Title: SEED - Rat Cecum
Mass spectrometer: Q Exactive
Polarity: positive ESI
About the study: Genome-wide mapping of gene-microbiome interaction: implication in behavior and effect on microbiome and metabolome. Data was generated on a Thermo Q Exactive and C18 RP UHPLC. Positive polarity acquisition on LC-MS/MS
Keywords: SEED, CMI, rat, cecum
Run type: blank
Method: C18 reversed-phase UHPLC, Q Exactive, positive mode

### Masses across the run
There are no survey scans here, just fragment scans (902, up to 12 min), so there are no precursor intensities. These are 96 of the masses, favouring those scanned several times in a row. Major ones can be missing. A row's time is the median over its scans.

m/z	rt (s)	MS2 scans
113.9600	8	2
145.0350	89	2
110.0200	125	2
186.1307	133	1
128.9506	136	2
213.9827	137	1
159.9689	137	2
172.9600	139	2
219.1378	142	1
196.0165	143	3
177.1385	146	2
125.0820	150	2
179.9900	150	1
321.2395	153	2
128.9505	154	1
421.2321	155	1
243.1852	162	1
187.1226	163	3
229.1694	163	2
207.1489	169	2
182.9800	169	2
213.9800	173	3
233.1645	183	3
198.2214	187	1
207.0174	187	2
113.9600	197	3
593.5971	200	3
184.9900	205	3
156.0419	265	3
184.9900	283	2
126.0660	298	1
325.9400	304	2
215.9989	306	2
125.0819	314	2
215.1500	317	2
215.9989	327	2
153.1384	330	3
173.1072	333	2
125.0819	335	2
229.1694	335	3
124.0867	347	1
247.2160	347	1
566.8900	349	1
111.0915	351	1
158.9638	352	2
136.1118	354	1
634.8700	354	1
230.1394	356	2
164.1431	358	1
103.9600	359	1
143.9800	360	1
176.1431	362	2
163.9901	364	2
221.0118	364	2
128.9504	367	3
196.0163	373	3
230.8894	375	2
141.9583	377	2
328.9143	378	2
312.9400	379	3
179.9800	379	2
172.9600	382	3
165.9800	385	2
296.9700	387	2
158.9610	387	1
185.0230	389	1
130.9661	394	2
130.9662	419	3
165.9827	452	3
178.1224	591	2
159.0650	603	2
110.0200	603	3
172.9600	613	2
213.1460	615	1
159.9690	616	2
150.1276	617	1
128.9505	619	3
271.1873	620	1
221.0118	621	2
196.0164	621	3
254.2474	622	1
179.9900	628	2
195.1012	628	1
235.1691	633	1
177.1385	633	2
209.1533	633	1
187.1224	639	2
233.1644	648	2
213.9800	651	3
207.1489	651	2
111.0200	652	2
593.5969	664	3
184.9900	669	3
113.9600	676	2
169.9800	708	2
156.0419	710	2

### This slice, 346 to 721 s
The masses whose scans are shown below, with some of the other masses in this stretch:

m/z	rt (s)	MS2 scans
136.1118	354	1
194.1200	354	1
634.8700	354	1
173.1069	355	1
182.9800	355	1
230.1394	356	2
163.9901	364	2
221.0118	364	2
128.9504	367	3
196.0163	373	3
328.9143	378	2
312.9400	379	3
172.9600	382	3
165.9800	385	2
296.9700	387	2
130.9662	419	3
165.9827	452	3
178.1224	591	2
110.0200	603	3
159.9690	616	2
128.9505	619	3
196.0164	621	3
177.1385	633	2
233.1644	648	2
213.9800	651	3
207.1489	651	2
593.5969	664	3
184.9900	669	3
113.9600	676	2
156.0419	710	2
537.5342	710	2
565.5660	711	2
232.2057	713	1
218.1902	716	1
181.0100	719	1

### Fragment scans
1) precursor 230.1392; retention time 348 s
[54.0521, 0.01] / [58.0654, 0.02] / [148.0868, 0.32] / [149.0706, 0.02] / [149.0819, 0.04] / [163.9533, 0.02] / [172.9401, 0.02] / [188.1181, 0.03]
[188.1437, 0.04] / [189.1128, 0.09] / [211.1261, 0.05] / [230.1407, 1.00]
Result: C12H16N5+; most likely C12H15N5 as [M+H]+. No structure assigned.
Annotated peaks: 230.1407 = precursor; 189.1128 = C10H13N4+ (loss of C2H3N); 188.1181 = C11H14N3+ (loss of CH2N2); 149.0819 = C7H9N4+ (loss of C5H7N); 148.0868 = C8H10N3+ (loss of C4H6N2); 58.0654 = C3H8N+ (loss of C9H8N4)
Structure candidates for C12H15N5 [M+H]+, most likely first: 19% Cc1cc(Nc2cc(C)nc(C)n2)nc(C)n1; 6% Cc1cc(Nc2nc(C)cc(C)n2)nc(C)n1 (in silico); 5% Cc1cc(C)nc(Nc2nc(C)cc(C)n2)n1; 3% Cc1cc(C)nc(Cc2nc(C)nc(C)n2)n1; 67% other

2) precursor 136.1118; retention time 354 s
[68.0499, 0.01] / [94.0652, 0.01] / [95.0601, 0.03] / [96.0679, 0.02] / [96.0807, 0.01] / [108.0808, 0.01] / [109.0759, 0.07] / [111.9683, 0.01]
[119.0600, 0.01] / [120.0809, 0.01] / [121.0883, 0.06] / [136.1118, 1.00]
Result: Ion formula C9H14N+; adduct and structure open.

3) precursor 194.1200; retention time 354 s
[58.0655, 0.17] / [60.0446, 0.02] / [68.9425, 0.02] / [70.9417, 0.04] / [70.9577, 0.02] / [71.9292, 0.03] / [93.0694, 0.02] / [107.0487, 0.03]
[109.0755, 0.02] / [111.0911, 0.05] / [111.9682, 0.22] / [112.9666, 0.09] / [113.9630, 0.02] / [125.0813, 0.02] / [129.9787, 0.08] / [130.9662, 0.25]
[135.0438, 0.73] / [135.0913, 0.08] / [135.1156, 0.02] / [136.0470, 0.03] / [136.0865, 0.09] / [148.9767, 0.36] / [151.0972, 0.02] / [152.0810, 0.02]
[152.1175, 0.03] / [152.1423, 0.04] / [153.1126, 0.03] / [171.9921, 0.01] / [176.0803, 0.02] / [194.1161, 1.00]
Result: No confident match or formula.

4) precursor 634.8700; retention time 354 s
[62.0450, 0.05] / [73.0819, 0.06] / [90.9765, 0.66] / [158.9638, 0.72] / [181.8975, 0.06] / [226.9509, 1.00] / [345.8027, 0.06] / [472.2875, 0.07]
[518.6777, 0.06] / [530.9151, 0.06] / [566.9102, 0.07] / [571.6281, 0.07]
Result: Likely inorganic or metal-containing ion.

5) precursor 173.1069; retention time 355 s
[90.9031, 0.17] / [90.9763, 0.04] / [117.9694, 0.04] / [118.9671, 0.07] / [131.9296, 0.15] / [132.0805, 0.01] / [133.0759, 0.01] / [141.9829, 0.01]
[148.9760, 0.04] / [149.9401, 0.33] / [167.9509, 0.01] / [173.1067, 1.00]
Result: Likely inorganic or metal-containing ion.

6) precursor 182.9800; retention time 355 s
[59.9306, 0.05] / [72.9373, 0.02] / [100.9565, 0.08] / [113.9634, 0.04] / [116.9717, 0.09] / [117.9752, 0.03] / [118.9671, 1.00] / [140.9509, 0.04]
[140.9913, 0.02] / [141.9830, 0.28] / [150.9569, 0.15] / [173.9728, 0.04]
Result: Likely inorganic or metal-containing ion.

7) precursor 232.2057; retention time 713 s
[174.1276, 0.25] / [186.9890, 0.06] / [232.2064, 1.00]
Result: C16H26N+; most likely C16H25N as [M+H]+. No structure assigned. This scan alone may not settle the call.
Annotated peaks: 232.2064 = precursor; 174.1276 = C12H16N+ (loss of C4H10)

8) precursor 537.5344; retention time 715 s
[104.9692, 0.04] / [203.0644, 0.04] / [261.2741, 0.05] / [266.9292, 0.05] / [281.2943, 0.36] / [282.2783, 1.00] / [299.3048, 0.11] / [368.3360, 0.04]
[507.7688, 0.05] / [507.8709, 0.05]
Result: [M+H]+ of C34H68N2O2; a weak lead is N-[2-(hexadecanoylamino)ethyl]hexadecanamide, CCCCCCCCCCCCCCCC(=O)NCCNC(=O)CCCCCCCCCCCCCCC or something close to it. Class: Fatty Acyls.
Annotated peaks: 299.3048 = C18H39N2O+; 282.2783 = C18H36NO+; 281.2943 = C18H37N2+
Structure candidates for C34H68N2O2 [M+H]+, most likely first: 41% N-[2-(hexadecanoylamino)ethyl]hexadecanamide, CCCCCCCCCCCCCCCC(=O)NCCNC(=O)CCCCCCCCCCCCCCC; 4% 2-hexyl-N-[2-(2-hexyldecanoylamino)ethyl]decanamide, CCCCCCCCC(CCCCCC)C(=O)NCCNC(=O)C(CCCCCC)CCCCCCCC; 55% other

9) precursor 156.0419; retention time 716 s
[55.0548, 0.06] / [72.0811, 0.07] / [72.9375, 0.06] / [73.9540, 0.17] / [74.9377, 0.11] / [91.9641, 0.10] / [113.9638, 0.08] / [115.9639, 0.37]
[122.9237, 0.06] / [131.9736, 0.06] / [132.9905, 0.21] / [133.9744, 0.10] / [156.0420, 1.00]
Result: Likely inorganic or metal-containing ion.

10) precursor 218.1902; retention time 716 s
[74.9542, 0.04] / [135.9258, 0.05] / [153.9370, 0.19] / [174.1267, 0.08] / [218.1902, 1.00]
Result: Best ion formula, uncertain: C15H24N+. This scan alone may not settle the call.

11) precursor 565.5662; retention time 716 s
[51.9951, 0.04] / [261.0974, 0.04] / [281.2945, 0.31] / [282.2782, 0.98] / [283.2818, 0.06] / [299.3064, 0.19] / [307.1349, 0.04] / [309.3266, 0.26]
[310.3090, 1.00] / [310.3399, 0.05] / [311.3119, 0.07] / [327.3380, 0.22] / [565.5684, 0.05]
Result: [M+H]+ of C36H72N2O2; a weak lead is N-[2-(hexadecanoylamino)ethyl]octadecanamide, CCCCCCCCCCCCCCCCCC(=O)NCCNC(=O)CCCCCCCCCCCCCCC or something close to it.
Annotated peaks: 565.5684 = precursor; 327.3380 = C20H43N2O+; 310.3090 = C20H40NO+; 309.3266 = C20H41N2+; 299.3064 = C18H39N2O+; 282.2782 = C18H36NO+; 281.2945 = C18H37N2+
Structure candidates for C36H72N2O2 [M+H]+, most likely first: 43% N-[2-(hexadecanoylamino)ethyl]octadecanamide, CCCCCCCCCCCCCCCCCC(=O)NCCNC(=O)CCCCCCCCCCCCCCC; 57% other

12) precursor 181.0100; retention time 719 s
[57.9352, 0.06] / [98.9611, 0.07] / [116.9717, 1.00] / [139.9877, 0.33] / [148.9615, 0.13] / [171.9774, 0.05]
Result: Likely inorganic or metal-containing ion.

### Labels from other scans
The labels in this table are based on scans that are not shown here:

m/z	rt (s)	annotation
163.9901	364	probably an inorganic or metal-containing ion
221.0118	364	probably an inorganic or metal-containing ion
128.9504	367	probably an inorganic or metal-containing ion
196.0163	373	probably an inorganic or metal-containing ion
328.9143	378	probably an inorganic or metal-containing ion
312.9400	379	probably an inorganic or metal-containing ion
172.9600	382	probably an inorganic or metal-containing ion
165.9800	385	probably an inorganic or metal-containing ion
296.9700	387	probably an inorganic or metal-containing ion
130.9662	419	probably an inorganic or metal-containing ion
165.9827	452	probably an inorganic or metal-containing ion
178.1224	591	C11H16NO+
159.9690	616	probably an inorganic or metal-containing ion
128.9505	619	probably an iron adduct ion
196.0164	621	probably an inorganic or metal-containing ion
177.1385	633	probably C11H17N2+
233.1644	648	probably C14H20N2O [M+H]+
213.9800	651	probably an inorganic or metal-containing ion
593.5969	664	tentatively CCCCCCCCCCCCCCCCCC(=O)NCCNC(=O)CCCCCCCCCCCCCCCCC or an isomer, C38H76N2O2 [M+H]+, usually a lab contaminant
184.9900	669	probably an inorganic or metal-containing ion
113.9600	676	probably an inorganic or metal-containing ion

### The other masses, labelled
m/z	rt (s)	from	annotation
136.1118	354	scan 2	probably C9H14N+
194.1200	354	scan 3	unknown
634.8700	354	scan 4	probably an inorganic or metal-containing ion
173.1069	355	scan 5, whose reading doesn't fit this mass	unknown
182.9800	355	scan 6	probably an inorganic or metal-containing ion
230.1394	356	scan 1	probably C12H15N5 [M+H]+
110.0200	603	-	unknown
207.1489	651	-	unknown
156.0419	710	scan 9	probably an inorganic or metal-containing ion
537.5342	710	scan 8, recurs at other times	tentatively N-[2-(hexadecanoylamino)ethyl]hexadecanamide or an isomer, C34H68N2O2 [M+H]+, usually a lab contaminant (perhaps background, or a peak's tail)
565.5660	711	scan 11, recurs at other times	tentatively N-[2-(hexadecanoylamino)ethyl]octadecanamide or an isomer, C36H72N2O2 [M+H]+, usually a lab contaminant (perhaps background, or a peak's tail)
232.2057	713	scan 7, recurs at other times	probably C16H25N [M+H]+ (perhaps background, or a peak's tail)
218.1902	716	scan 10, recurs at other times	tentatively C15H24N+ (perhaps background, or a peak's tail)
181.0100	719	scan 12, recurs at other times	probably an inorganic or metal-containing ion (perhaps background, or a peak's tail)